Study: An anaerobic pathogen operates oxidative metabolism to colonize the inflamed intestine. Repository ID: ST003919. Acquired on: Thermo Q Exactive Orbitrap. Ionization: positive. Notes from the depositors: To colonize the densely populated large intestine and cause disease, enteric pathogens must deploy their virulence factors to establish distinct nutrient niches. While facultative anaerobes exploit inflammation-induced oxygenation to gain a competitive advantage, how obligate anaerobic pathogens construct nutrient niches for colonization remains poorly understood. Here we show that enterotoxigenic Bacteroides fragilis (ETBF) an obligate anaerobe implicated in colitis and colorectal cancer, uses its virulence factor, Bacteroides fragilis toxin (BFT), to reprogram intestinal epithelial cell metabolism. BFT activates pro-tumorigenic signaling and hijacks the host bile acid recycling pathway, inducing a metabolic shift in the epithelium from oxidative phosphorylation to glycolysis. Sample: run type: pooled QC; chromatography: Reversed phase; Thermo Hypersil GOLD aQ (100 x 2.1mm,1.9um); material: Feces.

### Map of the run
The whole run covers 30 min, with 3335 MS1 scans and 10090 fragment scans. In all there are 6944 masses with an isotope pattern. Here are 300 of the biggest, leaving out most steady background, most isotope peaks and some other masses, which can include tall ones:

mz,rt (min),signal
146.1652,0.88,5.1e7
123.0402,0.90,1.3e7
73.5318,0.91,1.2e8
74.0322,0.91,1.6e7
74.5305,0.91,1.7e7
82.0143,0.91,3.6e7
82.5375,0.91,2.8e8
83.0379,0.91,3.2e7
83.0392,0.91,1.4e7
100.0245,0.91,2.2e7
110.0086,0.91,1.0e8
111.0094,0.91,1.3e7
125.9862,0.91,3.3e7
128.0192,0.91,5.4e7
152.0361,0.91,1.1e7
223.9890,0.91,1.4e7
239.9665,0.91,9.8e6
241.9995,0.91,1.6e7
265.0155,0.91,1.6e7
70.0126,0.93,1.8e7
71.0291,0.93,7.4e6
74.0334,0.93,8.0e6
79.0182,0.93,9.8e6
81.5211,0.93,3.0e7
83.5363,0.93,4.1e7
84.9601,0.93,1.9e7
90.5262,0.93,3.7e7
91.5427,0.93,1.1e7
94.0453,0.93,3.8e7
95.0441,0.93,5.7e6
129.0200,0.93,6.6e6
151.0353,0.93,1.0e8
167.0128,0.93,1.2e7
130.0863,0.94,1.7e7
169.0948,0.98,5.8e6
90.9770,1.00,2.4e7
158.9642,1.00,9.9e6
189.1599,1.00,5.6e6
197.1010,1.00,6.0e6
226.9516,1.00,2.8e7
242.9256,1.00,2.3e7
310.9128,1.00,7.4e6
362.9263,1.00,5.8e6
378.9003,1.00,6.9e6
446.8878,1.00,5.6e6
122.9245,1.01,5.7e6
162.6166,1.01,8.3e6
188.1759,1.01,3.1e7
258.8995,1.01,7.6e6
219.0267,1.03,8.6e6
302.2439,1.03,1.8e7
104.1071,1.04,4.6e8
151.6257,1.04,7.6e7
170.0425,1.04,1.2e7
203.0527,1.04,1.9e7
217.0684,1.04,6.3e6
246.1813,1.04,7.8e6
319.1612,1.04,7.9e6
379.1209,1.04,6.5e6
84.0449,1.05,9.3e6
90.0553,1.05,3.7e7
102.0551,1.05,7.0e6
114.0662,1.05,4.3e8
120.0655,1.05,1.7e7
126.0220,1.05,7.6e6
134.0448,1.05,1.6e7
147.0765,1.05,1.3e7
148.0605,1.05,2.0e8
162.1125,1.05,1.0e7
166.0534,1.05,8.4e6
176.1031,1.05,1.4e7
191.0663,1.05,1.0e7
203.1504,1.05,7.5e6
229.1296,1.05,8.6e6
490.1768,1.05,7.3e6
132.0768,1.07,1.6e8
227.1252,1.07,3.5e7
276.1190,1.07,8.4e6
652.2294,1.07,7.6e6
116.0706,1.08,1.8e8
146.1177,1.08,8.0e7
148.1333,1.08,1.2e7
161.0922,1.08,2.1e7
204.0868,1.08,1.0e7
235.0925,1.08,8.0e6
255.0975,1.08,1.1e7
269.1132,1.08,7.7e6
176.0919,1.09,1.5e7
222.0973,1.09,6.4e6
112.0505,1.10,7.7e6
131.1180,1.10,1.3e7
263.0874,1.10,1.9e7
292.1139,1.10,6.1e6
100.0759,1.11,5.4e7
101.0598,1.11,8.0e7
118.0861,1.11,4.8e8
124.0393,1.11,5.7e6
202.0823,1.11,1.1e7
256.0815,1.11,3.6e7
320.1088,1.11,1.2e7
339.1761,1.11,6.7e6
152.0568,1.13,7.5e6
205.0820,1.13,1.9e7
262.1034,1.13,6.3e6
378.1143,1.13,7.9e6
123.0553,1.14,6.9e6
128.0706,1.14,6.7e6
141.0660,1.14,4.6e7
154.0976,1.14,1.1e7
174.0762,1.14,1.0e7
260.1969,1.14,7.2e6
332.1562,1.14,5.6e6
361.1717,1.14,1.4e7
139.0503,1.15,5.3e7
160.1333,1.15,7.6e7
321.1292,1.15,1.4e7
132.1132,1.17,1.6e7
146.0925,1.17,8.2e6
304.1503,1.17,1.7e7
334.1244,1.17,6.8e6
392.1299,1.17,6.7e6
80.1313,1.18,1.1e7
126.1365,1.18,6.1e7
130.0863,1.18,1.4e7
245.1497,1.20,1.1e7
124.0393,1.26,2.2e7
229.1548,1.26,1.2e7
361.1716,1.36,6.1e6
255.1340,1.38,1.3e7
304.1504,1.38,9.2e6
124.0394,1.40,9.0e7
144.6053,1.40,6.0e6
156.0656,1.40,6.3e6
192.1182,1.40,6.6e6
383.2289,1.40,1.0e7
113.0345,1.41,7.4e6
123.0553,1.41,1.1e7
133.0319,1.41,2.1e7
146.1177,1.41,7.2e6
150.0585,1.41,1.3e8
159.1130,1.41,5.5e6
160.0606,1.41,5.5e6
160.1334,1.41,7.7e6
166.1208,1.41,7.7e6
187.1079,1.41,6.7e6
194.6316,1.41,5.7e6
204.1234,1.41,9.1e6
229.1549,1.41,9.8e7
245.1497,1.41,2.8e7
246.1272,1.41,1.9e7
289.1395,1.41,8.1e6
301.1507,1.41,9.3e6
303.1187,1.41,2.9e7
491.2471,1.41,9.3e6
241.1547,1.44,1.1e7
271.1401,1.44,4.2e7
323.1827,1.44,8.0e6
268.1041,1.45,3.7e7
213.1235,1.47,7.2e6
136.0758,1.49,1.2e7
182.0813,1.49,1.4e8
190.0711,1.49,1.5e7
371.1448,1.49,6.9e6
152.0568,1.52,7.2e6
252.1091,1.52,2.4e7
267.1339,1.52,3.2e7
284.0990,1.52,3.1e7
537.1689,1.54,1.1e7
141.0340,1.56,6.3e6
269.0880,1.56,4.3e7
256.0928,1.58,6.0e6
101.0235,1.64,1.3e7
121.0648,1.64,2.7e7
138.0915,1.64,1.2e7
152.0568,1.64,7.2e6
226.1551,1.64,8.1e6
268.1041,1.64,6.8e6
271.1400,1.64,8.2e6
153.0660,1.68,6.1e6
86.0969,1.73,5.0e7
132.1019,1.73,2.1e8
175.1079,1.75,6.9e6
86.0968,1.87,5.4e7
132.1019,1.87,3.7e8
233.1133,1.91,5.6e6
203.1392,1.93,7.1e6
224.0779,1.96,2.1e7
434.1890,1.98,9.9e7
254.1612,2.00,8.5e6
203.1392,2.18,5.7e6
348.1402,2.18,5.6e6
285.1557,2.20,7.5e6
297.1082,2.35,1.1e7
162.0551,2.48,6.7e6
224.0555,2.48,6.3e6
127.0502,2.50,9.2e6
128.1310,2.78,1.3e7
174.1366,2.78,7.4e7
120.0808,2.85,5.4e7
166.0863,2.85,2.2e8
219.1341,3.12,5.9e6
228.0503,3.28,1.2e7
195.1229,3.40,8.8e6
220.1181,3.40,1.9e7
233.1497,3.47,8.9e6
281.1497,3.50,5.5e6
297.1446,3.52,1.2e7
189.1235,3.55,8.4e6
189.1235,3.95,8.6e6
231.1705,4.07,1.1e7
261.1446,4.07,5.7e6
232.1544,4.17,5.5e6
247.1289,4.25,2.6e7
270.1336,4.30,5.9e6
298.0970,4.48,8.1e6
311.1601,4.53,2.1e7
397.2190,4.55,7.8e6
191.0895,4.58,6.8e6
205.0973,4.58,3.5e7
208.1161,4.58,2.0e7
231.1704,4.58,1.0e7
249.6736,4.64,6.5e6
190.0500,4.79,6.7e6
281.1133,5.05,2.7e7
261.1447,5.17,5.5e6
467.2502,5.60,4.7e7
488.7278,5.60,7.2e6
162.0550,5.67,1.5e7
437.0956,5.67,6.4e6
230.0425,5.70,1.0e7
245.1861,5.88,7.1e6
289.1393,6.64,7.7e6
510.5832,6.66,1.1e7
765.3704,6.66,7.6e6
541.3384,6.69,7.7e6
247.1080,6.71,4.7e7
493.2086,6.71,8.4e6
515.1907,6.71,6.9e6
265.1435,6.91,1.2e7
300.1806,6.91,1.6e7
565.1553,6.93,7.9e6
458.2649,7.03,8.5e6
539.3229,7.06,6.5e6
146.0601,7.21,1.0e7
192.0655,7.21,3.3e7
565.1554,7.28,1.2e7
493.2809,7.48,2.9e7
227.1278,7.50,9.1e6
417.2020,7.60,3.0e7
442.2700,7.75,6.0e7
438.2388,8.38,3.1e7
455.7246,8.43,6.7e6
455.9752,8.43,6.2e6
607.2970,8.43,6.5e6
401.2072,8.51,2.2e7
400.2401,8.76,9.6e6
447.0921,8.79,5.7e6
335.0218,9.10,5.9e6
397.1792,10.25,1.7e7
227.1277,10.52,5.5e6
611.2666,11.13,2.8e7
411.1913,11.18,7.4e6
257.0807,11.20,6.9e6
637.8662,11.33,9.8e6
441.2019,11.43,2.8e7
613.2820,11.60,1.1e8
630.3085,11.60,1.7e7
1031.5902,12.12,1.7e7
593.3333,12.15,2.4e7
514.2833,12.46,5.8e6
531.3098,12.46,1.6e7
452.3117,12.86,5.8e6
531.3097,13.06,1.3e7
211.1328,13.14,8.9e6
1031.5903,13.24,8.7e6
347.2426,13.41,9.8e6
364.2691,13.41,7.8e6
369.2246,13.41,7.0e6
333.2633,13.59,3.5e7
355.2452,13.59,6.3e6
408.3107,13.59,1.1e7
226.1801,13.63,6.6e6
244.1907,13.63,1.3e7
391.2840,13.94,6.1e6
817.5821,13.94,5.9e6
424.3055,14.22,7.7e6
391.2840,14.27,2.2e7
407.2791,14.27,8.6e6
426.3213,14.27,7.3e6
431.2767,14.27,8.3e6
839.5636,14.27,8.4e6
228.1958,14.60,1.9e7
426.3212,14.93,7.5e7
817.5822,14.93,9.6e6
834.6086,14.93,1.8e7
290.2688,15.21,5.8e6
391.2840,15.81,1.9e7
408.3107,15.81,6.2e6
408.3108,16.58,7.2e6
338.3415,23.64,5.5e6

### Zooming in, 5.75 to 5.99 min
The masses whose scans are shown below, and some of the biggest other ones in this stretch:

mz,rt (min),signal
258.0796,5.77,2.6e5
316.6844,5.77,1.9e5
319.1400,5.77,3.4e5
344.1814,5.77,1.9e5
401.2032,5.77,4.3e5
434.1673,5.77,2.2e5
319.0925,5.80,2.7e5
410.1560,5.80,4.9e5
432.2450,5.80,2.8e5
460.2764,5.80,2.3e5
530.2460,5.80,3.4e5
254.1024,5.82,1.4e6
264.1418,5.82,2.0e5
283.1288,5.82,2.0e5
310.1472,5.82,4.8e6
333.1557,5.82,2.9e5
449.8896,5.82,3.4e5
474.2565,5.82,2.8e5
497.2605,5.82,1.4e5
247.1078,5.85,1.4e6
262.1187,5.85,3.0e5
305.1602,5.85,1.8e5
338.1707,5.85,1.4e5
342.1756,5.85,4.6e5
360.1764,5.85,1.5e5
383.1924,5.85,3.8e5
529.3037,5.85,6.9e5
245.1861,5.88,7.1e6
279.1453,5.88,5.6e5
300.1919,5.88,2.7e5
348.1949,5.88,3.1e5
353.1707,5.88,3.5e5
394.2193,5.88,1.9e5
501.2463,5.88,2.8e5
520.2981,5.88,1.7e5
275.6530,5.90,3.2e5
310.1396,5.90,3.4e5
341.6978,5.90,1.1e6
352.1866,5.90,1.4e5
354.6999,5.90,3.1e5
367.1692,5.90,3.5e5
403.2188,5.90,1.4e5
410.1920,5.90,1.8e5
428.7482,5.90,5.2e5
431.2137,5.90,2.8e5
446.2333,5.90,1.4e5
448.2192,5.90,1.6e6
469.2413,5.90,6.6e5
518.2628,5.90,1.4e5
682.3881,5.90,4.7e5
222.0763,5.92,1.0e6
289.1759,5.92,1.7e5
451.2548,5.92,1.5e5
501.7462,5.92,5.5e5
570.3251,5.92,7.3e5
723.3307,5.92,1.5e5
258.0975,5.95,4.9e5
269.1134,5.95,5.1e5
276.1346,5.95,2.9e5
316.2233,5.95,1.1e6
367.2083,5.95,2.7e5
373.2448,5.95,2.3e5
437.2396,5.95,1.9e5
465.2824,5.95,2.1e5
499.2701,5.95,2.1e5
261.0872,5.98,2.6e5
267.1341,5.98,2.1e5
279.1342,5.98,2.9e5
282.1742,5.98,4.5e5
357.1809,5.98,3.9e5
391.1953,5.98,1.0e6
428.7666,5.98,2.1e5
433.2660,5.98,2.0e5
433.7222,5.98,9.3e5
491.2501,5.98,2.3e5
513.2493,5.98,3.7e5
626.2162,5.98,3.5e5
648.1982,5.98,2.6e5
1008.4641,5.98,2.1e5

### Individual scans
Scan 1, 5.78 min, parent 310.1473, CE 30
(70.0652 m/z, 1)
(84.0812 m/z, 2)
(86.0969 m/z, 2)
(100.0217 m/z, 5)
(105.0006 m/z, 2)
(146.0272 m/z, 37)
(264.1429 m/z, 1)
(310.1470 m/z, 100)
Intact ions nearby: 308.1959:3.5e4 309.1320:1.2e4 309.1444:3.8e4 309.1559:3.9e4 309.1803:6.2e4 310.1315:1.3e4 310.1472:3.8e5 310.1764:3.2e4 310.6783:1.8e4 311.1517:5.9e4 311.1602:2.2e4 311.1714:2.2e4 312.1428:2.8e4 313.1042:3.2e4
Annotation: Ion C16H24NO3S+, likely [M+H]+ of C16H23NO3S; structure open. (p = 0.92). Class: Carboxylic acids and derivatives. This scan alone may not settle the call.
Ranked candidates for C16H23NO3S [M+H]+:
CCC(C)(C)c1ccc(OCC2NC(C(=O)O)CS2)cc1, p=0.15
Cc1ccc(C(C)(C)C)c(OCC2NC(C(=O)O)CS2)c1, p=0.04
not listed, p=0.81
Annotated peaks:
84.0812 C5H10N+
86.0969 C5H12N+
100.0217 C4H6NS+
105.0006 C3H5O2S+
146.0272 C5H8NO2S+
310.1470 precursor

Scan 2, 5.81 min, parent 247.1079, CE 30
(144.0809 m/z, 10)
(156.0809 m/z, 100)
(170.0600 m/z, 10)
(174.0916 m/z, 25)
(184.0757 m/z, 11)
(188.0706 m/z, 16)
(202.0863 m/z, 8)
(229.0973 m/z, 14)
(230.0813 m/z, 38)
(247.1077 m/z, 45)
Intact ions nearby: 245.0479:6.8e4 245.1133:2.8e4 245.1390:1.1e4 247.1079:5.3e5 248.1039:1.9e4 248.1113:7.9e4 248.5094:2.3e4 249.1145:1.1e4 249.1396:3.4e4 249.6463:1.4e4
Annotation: Ion C13H15N2O3+, likely [M+H]+ of C13H14N2O3; structure open. (p = 0.95).
Ranked candidates for C13H14N2O3 [M+H]+:
O=C(O)C1Cc2c([nH]c3ccccc23)C(CO)N1, p=0.43
2-amino-5-(1H-indol-3-yl)-4-oxopentanoic acid, NC(CC(=O)Cc1c[nH]c2ccccc12)C(=O)O, p=0.04
not listed, p=0.53
Annotated peaks:
144.0809 C10H10N+
156.0809 C11H10N+ loss of C2H5NO3
170.0600 C11H8NO+ loss of C2H7NO2
174.0916 C11H12NO+ loss of C2H3NO2
184.0757 C12H10NO+ loss of CH5NO2
188.0706 C11H10NO2+ loss of C2H5NO
202.0863 C12H12NO2+ loss of CH3NO
229.0973 C13H13N2O2+ loss of H2O
230.0813 C13H12NO3+ loss of NH3
247.1077 precursor

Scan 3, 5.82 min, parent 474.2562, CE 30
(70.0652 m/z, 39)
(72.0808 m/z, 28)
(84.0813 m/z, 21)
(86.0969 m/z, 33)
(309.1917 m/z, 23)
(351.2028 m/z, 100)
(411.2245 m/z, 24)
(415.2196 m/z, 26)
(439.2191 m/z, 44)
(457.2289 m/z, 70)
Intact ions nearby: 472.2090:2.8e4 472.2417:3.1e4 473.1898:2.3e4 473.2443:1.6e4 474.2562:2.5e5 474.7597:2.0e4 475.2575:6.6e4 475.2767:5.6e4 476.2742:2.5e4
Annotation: Tentative composition C20H36N5O8+. (p = 0.63).
Annotated peaks:
70.0652 C4H8N+
72.0808 C4H10N+
84.0813 C5H10N+
86.0969 C5H12N+
411.2245 C19H31N4O6+ loss of CH5NO2
415.2196 C18H31N4O7+ loss of C2H5NO
439.2191 C20H31N4O7+ loss of H2O + NH3
457.2289 C20H33N4O8+ loss of NH3

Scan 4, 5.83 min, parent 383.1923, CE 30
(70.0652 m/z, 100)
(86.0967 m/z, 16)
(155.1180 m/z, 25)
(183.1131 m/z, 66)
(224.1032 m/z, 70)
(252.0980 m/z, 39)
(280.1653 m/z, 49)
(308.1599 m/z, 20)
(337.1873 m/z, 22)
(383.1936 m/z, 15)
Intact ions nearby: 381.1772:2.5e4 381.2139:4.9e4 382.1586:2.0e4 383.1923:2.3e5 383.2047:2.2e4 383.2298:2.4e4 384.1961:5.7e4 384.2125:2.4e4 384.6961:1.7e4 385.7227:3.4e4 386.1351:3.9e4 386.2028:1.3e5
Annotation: Composition C17H27N4O6+; not identified further. Another ion of the same compound would help confirm this. (p = 0.97).
Annotated peaks:
70.0652 C4H8N+
86.0967 C5H12N+
155.1180 C8H15N2O+
183.1131 C9H15N2O2+
224.1032 C10H14N3O3+
252.0980 C11H14N3O4+
280.1653 C14H22N3O3+
308.1599 C15H22N3O4+ loss of C2H5NO2
337.1873 C16H25N4O4+ loss of CH2O2
383.1936 precursor

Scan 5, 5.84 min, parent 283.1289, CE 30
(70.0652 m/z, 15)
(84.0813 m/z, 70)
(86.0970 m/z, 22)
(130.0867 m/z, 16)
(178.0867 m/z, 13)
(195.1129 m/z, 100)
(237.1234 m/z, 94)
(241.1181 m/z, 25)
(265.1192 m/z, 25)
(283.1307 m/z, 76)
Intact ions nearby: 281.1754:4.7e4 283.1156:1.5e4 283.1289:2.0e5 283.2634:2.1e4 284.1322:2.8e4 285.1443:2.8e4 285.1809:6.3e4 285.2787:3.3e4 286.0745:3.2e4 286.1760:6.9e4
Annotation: Ion C13H19N2O5+, likely [M+H]+ of C13H18N2O5; structure open. (p = 0.95). Class: Carboxylic acids and derivatives.
Annotated peaks:
70.0652 C4H8N+
84.0813 C5H10N+
86.0970 C5H12N+
130.0867 C6H12NO2+
178.0867 C10H12NO2+
195.1129 C10H15N2O2+ loss of C3H4O3
237.1234 C12H17N2O3+ loss of CH2O2
241.1181 C11H17N2O4+ loss of C2H2O
265.1192 C13H17N2O4+ loss of H2O
283.1307 precursor

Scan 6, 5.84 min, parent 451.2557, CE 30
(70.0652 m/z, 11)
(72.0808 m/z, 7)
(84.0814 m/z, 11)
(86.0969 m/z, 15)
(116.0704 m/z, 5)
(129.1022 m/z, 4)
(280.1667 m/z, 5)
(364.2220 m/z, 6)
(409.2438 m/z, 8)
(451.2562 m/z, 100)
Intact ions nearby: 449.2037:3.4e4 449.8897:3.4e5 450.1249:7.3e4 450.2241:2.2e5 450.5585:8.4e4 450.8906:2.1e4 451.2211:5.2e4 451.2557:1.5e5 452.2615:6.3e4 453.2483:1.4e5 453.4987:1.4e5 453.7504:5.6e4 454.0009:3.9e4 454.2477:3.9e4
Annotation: By mass alone: 129.1022 C6H13N2O+, 116.0704 C5H10NO2+, 86.0969 C5H12N+, 84.0814 C5H10N+, 72.0808 C4H10N+, 70.0652 C4H8N+. Often a marker: 86.0969 (leucine or isoleucine immonium), 84.0814 (lysine or pipecolate immonium), 70.0652 (proline immonium); isomers are possible.

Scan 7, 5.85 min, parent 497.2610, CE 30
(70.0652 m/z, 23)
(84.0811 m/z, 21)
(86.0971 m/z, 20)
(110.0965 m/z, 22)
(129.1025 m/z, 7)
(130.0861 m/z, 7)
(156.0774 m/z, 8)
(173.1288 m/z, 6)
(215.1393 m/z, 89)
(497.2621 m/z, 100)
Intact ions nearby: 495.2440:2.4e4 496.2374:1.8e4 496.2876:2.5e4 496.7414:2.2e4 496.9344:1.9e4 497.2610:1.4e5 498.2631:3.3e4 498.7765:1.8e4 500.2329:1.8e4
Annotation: Formula candidates: C23H37N4O8+ 0.50. The first would be C23H36N4O8 as [M+H]+. Under C23H37N4O8+: fragment formulas: 215.1393 C10H19N2O3+, 173.1288 C8H17N2O2+, 156.0774 C6H10N3O2+, 130.0861 C6H12NO2+, 129.1025 C6H13N2O+, 110.0965 C7H12N+, 86.0971 C5H12N+, 84.0811 C5H10N+, 70.0652 C4H8N+.

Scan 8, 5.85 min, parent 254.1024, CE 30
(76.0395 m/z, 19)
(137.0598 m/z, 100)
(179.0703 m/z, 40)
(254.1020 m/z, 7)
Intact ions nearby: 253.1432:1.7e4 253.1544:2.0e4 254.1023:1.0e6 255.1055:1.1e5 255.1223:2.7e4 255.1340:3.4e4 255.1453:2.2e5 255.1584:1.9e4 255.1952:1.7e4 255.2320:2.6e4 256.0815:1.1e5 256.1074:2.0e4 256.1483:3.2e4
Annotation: Ion C12H16NO5+, likely [M+H]+ of C12H15NO5; structure open. (p = 0.98).
Ranked candidates for C12H15NO5 [M+H]+:
2-[3-(4-hydroxy-3-methoxyphenyl)propanoylamino]acetic acid, COc1cc(CCC(=O)NCC(=O)O)ccc1O (in silico), p=0.15
not listed, p=0.85
Annotated peaks:
76.0395 C2H6NO2+
137.0598 C8H9O2+
179.0703 C10H11O3+ loss of C2H5NO2
254.1020 precursor

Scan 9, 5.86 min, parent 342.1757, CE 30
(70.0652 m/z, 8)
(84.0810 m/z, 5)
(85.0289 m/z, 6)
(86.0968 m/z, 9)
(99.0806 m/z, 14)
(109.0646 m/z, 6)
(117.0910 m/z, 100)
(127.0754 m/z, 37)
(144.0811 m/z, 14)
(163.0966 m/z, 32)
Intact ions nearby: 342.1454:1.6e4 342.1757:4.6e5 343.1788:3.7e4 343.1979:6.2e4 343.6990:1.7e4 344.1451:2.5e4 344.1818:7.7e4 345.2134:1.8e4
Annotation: Composition C13H28NO9+; not identified further. (p = 0.99). Class: Fatty Acyls.
Annotated peaks:
85.0289 C4H5O2+
99.0806 C6H11O+
109.0646 C7H9O+
117.0910 C6H13O2+
127.0754 C7H11O2+
163.0966 C7H15O4+

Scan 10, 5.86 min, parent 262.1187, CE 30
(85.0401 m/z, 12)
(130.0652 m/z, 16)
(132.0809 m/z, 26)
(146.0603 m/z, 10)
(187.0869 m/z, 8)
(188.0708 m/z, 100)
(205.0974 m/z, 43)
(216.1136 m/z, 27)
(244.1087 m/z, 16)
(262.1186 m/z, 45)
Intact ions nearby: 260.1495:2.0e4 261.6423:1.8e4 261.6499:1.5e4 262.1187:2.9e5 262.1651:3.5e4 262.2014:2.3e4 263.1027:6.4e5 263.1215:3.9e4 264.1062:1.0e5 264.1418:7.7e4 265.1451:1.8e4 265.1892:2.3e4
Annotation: Composition C13H16N3O3+; not identified further. (p = 1.00).
Annotated peaks:
85.0401 C3H5N2O+
130.0652 C9H8N+
132.0809 C9H10N+
146.0603 C9H8NO+
187.0869 C11H11N2O+ loss of C2H5NO2
188.0708 C11H10NO2+ loss of C2H6N2O
205.0974 C11H13N2O2+ loss of C2H3NO
216.1136 C12H14N3O+ loss of CH2O2
244.1087 C13H14N3O2+ loss of H2O
262.1186 precursor

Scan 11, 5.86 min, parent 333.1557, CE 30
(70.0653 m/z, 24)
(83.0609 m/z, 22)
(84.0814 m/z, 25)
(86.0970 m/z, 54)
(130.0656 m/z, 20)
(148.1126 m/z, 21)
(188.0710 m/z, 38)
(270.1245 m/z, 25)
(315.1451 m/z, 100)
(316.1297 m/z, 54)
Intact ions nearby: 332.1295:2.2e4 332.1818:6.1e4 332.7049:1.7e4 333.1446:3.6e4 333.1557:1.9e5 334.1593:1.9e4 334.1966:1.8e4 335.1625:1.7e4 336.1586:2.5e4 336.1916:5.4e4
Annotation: [M+H]+ of C16H20N4O4; a weak lead is Glutaminyl-tryptophan, NC(=O)CCC(N)C(=O)NC(Cc1c[nH]c2ccccc12)C(=O)O or something close to it. (p = 0.62). Class: Carboxylic acids and derivatives.
Annotated peaks:
70.0653 C4H8N+
83.0609 C4H7N2+
84.0814 C5H10N+
86.0970 C5H12N+
130.0656 C9H8N+
148.1126 C10H14N+
188.0710 C11H10NO2+
270.1245 C15H16N3O2+ loss of CH5NO2
315.1451 C16H19N4O3+ loss of H2O
316.1297 C16H18N3O4+ loss of NH3

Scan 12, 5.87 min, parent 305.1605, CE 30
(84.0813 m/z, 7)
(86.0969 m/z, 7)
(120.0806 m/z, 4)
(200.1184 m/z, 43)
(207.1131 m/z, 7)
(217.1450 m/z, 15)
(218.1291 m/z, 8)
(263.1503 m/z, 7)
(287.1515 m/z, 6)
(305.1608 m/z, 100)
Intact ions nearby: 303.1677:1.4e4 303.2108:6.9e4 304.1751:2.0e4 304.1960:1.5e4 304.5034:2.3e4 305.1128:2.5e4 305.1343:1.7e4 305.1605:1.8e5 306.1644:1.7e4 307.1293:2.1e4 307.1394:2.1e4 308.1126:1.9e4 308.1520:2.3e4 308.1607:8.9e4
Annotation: Formula C15H20N4O3 ([M+H]+), rings plus double bonds: 8. No structure assigned.
Annotated peaks:
84.0813 C5H10N+
86.0969 C5H12N+
120.0806 C8H10N+
200.1184 C12H14N3+
207.1131 C11H15N2O2+ loss of C4H6N2O
217.1450 C12H17N4+ loss of C3H4O3
218.1291 C12H16N3O+ loss of C3H5NO2
263.1503 C13H19N4O2+ loss of C2H2O
287.1515 C15H19N4O2+ loss of H2O
305.1608 precursor

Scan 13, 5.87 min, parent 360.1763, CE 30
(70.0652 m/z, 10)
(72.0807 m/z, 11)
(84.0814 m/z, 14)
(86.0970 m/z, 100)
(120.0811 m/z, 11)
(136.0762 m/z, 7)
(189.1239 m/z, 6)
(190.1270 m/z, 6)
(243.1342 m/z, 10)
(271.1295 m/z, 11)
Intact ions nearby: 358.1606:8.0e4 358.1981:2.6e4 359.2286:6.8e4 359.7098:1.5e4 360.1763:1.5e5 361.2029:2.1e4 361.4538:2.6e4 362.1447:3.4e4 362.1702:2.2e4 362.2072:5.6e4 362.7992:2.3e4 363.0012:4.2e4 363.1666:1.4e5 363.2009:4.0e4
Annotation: Level 4: C15H26N3O7+.
Annotated peaks:
70.0652 C4H8N+
72.0807 C4H10N+
84.0814 C5H10N+
86.0970 C5H12N+
120.0811 C8H10N+
136.0762 C8H10NO+
189.1239 C8H17N2O3+
243.1342 C11H19N2O4+
271.1295 C12H19N2O5+ loss of C3H7NO2

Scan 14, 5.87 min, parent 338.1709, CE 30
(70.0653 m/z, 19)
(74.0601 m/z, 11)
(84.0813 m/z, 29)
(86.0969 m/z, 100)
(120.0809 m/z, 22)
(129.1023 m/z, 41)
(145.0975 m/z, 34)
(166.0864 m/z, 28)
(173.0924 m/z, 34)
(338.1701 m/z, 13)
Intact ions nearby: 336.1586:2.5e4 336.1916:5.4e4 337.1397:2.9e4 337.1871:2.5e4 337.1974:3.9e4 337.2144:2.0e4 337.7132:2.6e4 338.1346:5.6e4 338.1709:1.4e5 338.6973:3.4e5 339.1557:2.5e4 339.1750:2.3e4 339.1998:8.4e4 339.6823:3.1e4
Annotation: Ion C16H24N3O5+, likely [M+H]+ of C16H23N3O5; structure open. (p = 0.95).
Annotated peaks:
70.0653 C4H8N+
74.0601 C3H8NO+
84.0813 C5H10N+
86.0969 C5H12N+
120.0809 C8H10N+
129.1023 C6H13N2O+
145.0975 C6H13N2O2+
166.0864 C9H12NO2+
173.0924 C7H13N2O3+
338.1701 precursor

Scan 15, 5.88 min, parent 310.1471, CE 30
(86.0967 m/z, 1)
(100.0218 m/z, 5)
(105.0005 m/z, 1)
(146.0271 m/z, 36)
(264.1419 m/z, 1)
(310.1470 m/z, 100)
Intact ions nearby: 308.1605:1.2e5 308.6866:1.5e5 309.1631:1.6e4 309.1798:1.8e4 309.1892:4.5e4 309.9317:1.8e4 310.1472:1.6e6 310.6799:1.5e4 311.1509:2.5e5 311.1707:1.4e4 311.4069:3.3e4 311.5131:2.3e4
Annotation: Ion C16H24NO3S+, likely [M+H]+ of C16H23NO3S; structure open. (p = 0.92). Class: Carboxylic acids and derivatives. This scan alone may not settle the call.
Ranked candidates for C16H23NO3S [M+H]+:
CCC(C)(C)c1ccc(OCC2NC(C(=O)O)CS2)cc1, p=0.15
Cc1ccc(C(C)(C)C)c(OCC2NC(C(=O)O)CS2)c1, p=0.04
not listed, p=0.81
Annotated peaks:
100.0218 C4H6NS+
105.0005 C3H5O2S+
146.0271 C5H8NO2S+
310.1470 precursor

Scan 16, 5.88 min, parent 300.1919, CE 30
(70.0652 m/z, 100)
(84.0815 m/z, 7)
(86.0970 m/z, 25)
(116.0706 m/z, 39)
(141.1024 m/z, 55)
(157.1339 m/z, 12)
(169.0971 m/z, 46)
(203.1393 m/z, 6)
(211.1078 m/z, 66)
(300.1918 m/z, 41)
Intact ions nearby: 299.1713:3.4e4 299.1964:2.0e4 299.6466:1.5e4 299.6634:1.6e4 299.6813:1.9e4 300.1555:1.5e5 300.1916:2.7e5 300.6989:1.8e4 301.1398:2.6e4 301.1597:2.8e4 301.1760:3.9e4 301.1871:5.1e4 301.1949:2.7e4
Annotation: Ion C14H26N3O4+, likely [M+H]+ of C14H25N3O4; structure open. (p = 0.96). Class: Carboxylic acids and derivatives.
Ranked candidates for C14H25N3O4 [M+H]+:
Ala-Ile-Pro, CCC(C)C(NC(=O)C(C)N)C(=O)N1CCCC1C(=O)O, p=0.20
Ala-Leu-Pro, CC(C)CC(NC(=O)C(C)N)C(=O)N1CCCC1C(=O)O, p=0.07
not listed, p=0.73
Annotated peaks:
70.0652 C4H8N+
84.0815 C5H10N+
86.0970 C5H12N+
116.0706 C5H10NO2+
141.1024 C7H13N2O+
157.1339 C8H17N2O+
169.0971 C8H13N2O2+
203.1393 C9H19N2O3+ loss of C5H7NO
211.1078 C10H15N2O3+ loss of C4H11NO
300.1918 precursor

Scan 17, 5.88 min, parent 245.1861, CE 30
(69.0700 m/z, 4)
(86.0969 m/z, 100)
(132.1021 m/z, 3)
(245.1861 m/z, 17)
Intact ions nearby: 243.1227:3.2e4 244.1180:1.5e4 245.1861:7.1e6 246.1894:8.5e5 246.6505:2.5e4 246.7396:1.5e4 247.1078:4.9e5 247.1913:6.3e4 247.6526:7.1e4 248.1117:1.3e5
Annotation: Ion C12H25N2O3+, likely [M+H]+ of C12H24N2O3; structure open. (p = 1.00).
Ranked candidates for C12H24N2O3 [M+H]+:
Isoleucylisoleucine, CCC(C)C(N)C(=O)NC(C(=O)O)C(C)CC, p=0.06
Leucylleucine, CC(C)CC(N)C(=O)NC(CC(C)C)C(=O)O, p=0.05
H-Leu-Ile-OH, CCC(C)C(NC(=O)C(N)CC(C)C)C(=O)O, p=0.05
H-Ile-Leu-OH, CCC(C)C(N)C(=O)NC(CC(C)C)C(=O)O, p=0.04
not listed, p=0.80
Annotated peaks:
69.0700 C5H9+
86.0969 C5H12N+
245.1861 precursor

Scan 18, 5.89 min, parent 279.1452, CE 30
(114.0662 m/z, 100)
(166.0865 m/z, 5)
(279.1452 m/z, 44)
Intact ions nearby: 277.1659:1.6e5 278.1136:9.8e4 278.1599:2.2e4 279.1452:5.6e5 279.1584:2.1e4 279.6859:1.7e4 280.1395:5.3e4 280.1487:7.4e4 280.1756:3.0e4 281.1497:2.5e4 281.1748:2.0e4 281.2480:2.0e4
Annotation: Likely CN(CC(=O)NC(Cc1ccccc1)C(=O)O)C(=N)N or a close isomer (C13H18N4O3, [M+H]+). (p = 0.71).
Annotated peaks:
114.0662 C4H8N3O+
166.0865 C9H12NO2+
279.1452 precursor

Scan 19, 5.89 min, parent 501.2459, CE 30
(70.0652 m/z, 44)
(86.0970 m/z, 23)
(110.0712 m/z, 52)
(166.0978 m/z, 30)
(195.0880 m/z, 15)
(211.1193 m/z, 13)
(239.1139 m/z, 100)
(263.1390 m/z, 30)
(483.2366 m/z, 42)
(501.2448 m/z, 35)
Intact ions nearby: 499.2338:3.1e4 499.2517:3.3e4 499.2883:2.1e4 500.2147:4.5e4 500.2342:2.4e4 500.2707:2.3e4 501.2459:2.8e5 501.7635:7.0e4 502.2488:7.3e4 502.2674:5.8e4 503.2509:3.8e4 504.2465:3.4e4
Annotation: Ion C24H33N6O6+, likely [M+H]+ of C24H32N6O6; structure open. (p = 0.98). Class: Polypeptides.
Ranked candidates for C24H32N6O6 [M+H]+:
CC(O)C(NC(=O)C(N)Cc1cnc[nH]1)C(=O)N1CCCC1C(=O)NC(Cc1ccccc1)C(=O)O (in silico), p=0.21
not listed, p=0.79
Annotated peaks:
70.0652 C4H8N+
86.0970 C5H12N+
110.0712 C5H8N3+
166.0978 C8H12N3O+
195.0880 C8H11N4O2+
211.1193 C9H15N4O2+
239.1139 C10H15N4O3+
263.1390 C14H19N2O3+
483.2366 C24H31N6O5+ loss of H2O
501.2448 precursor

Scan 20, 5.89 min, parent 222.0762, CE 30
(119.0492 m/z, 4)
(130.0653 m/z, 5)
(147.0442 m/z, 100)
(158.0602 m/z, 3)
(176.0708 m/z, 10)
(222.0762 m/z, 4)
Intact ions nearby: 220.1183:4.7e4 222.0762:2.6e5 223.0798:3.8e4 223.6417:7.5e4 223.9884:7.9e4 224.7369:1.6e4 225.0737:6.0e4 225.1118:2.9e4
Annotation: Composition C11H12NO4+; not identified further. (p = 1.00). Class: Carboxylic acids and derivatives.
Annotated peaks:
130.0653 C9H8N+ loss of C2H4O4
147.0442 C9H7O2+ loss of C2H5NO2
176.0708 C10H10NO2+ loss of CH2O2
222.0762 precursor

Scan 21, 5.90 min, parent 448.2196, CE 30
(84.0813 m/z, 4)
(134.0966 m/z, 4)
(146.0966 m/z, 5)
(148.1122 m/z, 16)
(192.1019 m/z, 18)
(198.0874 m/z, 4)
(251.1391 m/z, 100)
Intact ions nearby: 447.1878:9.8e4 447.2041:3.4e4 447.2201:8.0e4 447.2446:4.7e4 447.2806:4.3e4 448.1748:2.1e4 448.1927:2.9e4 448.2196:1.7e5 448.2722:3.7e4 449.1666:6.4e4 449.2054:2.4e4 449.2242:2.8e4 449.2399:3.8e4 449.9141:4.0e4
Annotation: By mass alone: 148.1122 C10H14N+.

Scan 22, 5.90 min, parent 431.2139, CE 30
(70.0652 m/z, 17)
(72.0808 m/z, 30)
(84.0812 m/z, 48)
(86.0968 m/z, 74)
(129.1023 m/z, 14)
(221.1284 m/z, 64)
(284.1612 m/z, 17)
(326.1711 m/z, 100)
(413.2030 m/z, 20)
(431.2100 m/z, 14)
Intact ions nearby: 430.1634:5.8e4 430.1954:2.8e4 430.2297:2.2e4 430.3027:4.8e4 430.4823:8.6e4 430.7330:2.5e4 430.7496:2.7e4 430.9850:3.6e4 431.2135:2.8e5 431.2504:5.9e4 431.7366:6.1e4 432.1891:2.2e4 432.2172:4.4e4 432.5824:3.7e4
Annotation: Ion C18H31N4O8+, likely [M+H]+ of C18H30N4O8; structure open. (p = 0.85).
Annotated peaks:
70.0652 C4H8N+
72.0808 C4H10N+
84.0812 C5H10N+
86.0968 C5H12N+
129.1023 C6H13N2O+
221.1284 C12H17N2O2+
284.1612 C13H22N3O4+
326.1711 C15H24N3O5+
413.2030 C18H29N4O7+ loss of H2O
431.2100 precursor

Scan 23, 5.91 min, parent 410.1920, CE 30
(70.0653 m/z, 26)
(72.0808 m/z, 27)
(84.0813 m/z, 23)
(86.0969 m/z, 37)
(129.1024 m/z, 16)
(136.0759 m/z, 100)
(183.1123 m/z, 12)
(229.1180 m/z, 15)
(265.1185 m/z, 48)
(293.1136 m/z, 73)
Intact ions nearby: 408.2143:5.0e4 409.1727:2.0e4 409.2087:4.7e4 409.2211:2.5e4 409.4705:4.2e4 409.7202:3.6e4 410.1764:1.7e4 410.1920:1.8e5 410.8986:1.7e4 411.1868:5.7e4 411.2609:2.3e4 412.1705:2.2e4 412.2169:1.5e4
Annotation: Ion C19H28N3O7+, likely [M+H]+ of C19H27N3O7; structure open. (p = 0.97).
Ranked candidates for C19H27N3O7 [M+H]+:
Tyr-Glu-Val, CC(C)C(NC(=O)C(CCC(=O)O)NC(=O)C(N)Cc1ccc(O)cc1)C(=O)O, p=0.14
Glu-Tyr-Val, CC(C)C(NC(=O)C(Cc1ccc(O)cc1)NC(=O)C(N)CCC(=O)O)C(=O)O, p=0.05
not listed, p=0.81
Annotated peaks:
70.0653 C4H8N+
72.0808 C4H10N+
84.0813 C5H10N+
86.0969 C5H12N+
129.1024 C6H13N2O+
136.0759 C8H10NO+
183.1123 C9H15N2O2+
229.1180 C10H17N2O4+
265.1185 C13H17N2O4+
293.1136 C14H17N2O5+

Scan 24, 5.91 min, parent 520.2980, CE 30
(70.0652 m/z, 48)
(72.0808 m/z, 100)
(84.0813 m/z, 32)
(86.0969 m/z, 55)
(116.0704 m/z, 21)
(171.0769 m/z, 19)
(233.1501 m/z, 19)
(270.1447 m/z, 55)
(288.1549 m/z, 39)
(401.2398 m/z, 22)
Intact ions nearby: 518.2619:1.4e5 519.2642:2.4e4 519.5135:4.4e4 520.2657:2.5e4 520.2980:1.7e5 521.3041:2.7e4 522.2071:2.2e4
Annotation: Ion C22H42N5O9+, likely [M+H]+ of C22H41N5O9; structure open. (p = 0.95).
Ranked candidates for C22H41N5O9 [M+H]+:
Seryl-Threonyl-Valyl-Leucyl-Threonine, CC(C)CC(NC(=O)C(NC(=O)C(NC(=O)C(N)CO)C(C)O)C(C)C)C(=O)NC(C(=O)O)C(C)O, p=0.10
not listed, p=0.90
Annotated peaks:
70.0652 C4H8N+
72.0808 C4H10N+
84.0813 C5H10N+
86.0969 C5H12N+
116.0704 C5H10NO2+
171.0769 C7H11N2O3+
233.1501 C10H21N2O4+
270.1447 C12H20N3O4+
288.1549 C12H22N3O5+
401.2398 C18H33N4O6+

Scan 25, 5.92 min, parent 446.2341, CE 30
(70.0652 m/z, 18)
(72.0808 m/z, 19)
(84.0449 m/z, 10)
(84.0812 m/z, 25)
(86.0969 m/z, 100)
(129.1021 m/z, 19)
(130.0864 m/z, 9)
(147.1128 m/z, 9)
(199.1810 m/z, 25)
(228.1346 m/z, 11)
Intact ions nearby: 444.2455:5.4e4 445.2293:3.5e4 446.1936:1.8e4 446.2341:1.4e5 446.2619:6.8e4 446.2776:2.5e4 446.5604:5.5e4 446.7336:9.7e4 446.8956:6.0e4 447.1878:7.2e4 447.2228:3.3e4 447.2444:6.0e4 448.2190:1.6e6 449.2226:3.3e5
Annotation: By mass alone: 147.1128 C6H15N2O2+, 130.0864 C6H12NO2+, 129.1021 C6H13N2O+, 86.0969 C5H12N+, 84.0812 C5H10N+, 84.0449 C4H6NO+, 72.0808 C4H10N+, 70.0652 C4H8N+. Often a marker: 86.0969 (leucine or isoleucine immonium), 84.0812 (lysine or pipecolate immonium), 70.0652 (proline immonium); isomers are possible. The spectrum may be mixed.

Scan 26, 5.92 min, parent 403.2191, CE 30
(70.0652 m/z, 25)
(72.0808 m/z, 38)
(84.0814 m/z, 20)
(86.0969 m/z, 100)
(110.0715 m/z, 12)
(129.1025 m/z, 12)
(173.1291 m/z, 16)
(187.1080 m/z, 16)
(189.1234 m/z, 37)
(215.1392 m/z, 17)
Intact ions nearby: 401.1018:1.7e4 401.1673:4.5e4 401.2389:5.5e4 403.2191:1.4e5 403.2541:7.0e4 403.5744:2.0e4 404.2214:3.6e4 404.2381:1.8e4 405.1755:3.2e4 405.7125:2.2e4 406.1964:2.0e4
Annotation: Ion C17H31N4O7+, likely [M+H]+ of C17H30N4O7; structure open. (p = 0.89).
Annotated peaks:
70.0652 C4H8N+
72.0808 C4H10N+
84.0814 C5H10N+
86.0969 C5H12N+
110.0715 C5H8N3+
129.1025 C6H13N2O+
173.1291 C8H17N2O2+
187.1080 C8H15N2O3+
189.1234 C8H17N2O3+
215.1392 C10H19N2O3+

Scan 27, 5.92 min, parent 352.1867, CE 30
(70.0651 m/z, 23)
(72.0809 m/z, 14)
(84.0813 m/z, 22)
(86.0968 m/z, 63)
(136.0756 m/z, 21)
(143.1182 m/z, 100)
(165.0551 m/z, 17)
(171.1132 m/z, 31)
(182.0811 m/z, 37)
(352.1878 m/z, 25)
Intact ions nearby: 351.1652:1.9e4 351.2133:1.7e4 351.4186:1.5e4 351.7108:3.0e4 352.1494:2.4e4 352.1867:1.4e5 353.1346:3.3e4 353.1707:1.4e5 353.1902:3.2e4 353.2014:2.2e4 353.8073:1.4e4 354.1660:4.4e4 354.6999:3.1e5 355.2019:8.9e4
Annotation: Ion C17H26N3O5+, likely [M+H]+ of C17H25N3O5; structure open. (p = 0.97).
Ranked candidates for C17H25N3O5 [M+H]+:
Gly-Leu-Tyr, CC(C)CC(NC(=O)CN)C(=O)NC(Cc1ccc(O)cc1)C(=O)O, p=0.20
Gly-Ile-Tyr, CCC(C)C(NC(=O)CN)C(=O)NC(Cc1ccc(O)cc1)C(=O)O, p=0.12
not listed, p=0.68
Annotated peaks:
70.0651 C4H8N+
72.0809 C4H10N+
84.0813 C5H10N+
86.0968 C5H12N+
136.0756 C8H10NO+
143.1182 C7H15N2O+
165.0551 C9H9O3+
171.1132 C8H15N2O2+
182.0811 C9H12NO3+
352.1878 precursor

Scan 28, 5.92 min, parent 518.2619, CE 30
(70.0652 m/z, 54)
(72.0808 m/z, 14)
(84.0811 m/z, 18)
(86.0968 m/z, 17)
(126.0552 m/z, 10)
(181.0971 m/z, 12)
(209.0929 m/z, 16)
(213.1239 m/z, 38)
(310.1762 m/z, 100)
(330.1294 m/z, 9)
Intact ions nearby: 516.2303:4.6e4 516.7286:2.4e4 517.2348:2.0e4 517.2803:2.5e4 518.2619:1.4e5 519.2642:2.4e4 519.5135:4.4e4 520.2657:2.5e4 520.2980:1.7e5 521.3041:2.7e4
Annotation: Ion C25H36N5O7+, likely [M+H]+ of C25H35N5O7; structure open. (p = 0.95).
Annotated peaks:
70.0652 C4H8N+
72.0808 C4H10N+
84.0811 C5H10N+
86.0968 C5H12N+
126.0552 C6H8NO2+
181.0971 C9H13N2O2+
209.0929 C10H13N2O3+
213.1239 C10H17N2O3+
310.1762 C15H24N3O4+
330.1294 C13H20N3O7+

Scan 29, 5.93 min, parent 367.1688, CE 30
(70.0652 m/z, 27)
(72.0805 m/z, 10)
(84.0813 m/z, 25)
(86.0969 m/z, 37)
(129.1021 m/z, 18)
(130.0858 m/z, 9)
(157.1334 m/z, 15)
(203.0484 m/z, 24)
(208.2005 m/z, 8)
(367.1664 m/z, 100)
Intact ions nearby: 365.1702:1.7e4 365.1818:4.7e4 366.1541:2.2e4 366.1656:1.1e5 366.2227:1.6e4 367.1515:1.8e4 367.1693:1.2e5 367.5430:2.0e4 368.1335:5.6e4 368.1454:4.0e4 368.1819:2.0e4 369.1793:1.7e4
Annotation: [M+H]+ of C17H23N3O6; a weak lead is Glu-Ala-Phe, CC(NC(=O)C(N)CCC(=O)O)C(=O)NC(Cc1ccccc1)C(=O)O or something close to it. What was isolated is the M+1 isotope of that ion. (p = 0.52)

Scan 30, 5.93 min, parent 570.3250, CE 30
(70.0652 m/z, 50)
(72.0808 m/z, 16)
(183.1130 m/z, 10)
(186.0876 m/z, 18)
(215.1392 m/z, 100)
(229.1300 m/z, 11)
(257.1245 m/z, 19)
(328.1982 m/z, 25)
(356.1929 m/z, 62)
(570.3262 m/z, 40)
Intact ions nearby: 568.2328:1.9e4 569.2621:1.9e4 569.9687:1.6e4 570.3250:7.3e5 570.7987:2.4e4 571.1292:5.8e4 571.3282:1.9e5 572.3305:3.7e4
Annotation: Ion C25H44N7O8+, likely [M+H]+ of C25H43N7O8; structure open. (p = 0.93). Class: Polypeptides.
Ranked candidates for C25H43N7O8 [M+H]+:
CC(N)C(=O)NCC(=O)NCC(=O)NC(C)C(=O)NC(C(=O)N1CCCC1C(=O)NC(C(=O)O)C(C)C)C(C)C (in silico), p=0.07
CC(NC(=O)CN)C(=O)NCC(=O)NC(C)C(=O)NC(C(=O)N1CCCC1C(=O)NC(C(=O)O)C(C)C)C(C)C (in silico), p=0.03
not listed, p=0.90
Annotated peaks:
70.0652 C4H8N+
72.0808 C4H10N+
183.1130 C9H15N2O2+
186.0876 C7H12N3O3+
215.1392 C10H19N2O3+
229.1300 C9H17N4O3+
257.1245 C10H17N4O4+
328.1982 C14H26N5O4+
356.1929 C15H26N5O5+
570.3262 precursor

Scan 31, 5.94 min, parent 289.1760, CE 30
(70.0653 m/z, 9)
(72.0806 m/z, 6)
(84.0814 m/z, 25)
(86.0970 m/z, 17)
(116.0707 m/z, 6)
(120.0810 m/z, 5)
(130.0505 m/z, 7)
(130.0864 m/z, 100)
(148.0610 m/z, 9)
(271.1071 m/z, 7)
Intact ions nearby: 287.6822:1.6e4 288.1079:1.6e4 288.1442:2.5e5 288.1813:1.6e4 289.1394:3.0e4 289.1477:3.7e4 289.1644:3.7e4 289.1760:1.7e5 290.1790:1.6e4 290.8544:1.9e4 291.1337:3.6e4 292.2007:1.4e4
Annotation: Ion C13H25N2O5+, likely [M+H]+ of C13H24N2O5; structure open. (p = 0.87). Class: Carboxylic acids and derivatives.
Annotated peaks:
70.0653 C4H8N+
72.0806 C4H10N+
84.0814 C5H10N+
86.0970 C5H12N+
116.0707 C5H10NO2+
120.0810 C8H10N+
130.0505 C5H8NO3+
130.0864 C6H12NO2+
148.0610 C5H10NO4+

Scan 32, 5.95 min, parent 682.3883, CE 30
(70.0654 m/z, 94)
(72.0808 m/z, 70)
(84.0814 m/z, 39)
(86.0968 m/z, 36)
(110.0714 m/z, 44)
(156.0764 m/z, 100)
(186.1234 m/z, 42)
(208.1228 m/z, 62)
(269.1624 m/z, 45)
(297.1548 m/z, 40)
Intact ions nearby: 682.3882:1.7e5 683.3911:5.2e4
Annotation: By mass alone: 156.0764 C6H10N3O2+, 110.0714 C5H8N3+, 86.0968 C5H12N+, 84.0814 C5H10N+, 72.0808 C4H10N+, 70.0654 C4H8N+. Often a marker: 110.0714 (histidine immonium), 86.0968 (leucine or isoleucine immonium), 84.0814 (lysine or pipecolate immonium); isomers are possible.

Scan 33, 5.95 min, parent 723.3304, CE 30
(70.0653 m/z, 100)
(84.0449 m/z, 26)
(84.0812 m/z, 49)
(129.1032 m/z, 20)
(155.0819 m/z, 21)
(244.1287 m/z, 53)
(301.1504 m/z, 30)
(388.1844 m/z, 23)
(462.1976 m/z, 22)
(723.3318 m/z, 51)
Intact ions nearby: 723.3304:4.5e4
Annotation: Tentative composition C31H47N8O12+. (p = 0.67).
Ranked candidates for C31H46N8O12 [M+H]+:
CC(NC(=O)CNC(=O)C1CCCN1C(=O)CNC(=O)C(CO)NC(=O)C(NC(=O)C(Cc1ccccc1)NC(=O)C(N)CO)C(C)O)C(=O)O (in silico), p=0.11
not listed, p=0.89
Annotated peaks:
70.0653 C4H8N+
84.0449 C4H6NO+
84.0812 C5H10N+
129.1032 C6H13N2O+
155.0819 C7H11N2O2+
244.1287 C10H18N3O4+
723.3318 precursor

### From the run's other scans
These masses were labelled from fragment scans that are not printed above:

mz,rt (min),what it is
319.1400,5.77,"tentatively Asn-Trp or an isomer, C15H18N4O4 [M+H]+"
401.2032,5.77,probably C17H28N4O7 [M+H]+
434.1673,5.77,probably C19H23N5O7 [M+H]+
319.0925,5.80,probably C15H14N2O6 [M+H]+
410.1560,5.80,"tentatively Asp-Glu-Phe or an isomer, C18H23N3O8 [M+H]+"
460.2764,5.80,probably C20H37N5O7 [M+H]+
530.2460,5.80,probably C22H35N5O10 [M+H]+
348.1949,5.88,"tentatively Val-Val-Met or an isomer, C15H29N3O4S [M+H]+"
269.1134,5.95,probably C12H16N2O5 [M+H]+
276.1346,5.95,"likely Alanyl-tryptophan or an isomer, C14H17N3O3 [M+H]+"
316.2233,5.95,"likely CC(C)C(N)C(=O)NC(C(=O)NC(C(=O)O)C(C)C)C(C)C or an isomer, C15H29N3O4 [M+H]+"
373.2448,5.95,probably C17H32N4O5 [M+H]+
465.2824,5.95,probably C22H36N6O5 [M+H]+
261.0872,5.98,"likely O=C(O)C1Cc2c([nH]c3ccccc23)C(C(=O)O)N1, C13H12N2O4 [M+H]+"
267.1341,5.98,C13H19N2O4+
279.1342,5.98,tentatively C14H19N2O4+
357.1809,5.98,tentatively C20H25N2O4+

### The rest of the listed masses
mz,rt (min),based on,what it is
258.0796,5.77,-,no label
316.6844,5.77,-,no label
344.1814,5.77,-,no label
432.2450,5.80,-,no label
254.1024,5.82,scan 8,probably C12H15NO5 [M+H]+
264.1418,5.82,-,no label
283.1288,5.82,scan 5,probably C13H18N2O5 [M+H]+
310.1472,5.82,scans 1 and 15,probably C16H23NO3S [M+H]+
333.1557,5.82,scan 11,"tentatively Glutaminyl-tryptophan or an isomer, C16H20N4O4 [M+H]+"
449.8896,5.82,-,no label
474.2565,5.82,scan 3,tentatively C20H36N5O8+
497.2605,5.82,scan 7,no label
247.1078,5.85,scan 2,probably C13H14N2O3 [M+H]+
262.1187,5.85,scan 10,C13H16N3O3+
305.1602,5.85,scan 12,probably C15H20N4O3 [M+H]+
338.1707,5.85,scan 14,probably C16H23N3O5 [M+H]+
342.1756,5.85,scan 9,C13H28NO9+
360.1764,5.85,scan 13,C15H26N3O7+
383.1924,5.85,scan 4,probably C17H27N4O6+
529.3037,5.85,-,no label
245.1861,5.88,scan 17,probably C12H24N2O3 [M+H]+
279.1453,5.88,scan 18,"likely CN(CC(=O)NC(Cc1ccccc1)C(=O)O)C(=N)N or an isomer, C13H18N4O3 [M+H]+"
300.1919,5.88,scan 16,probably C14H25N3O4 [M+H]+
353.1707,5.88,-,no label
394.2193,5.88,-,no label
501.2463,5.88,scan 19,probably C24H32N6O6 [M+H]+
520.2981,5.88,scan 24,probably C22H41N5O9 [M+H]+
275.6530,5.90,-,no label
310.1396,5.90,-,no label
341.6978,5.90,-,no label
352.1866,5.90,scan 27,probably C17H25N3O5 [M+H]+
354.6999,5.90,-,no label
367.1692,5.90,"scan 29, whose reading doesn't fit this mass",no label
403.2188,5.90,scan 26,probably C17H30N4O7 [M+H]+
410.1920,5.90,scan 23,probably C19H27N3O7 [M+H]+
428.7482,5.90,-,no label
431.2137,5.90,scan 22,probably C18H30N4O8 [M+H]+
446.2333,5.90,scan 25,no label
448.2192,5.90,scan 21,no label
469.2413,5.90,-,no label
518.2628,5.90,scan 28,probably C25H35N5O7 [M+H]+
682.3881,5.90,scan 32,no label
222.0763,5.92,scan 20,C11H12NO4+
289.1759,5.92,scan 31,probably C13H24N2O5 [M+H]+
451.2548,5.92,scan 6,no label
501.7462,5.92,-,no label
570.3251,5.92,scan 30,probably C25H43N7O8 [M+H]+
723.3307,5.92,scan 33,tentatively C31H47N8O12+
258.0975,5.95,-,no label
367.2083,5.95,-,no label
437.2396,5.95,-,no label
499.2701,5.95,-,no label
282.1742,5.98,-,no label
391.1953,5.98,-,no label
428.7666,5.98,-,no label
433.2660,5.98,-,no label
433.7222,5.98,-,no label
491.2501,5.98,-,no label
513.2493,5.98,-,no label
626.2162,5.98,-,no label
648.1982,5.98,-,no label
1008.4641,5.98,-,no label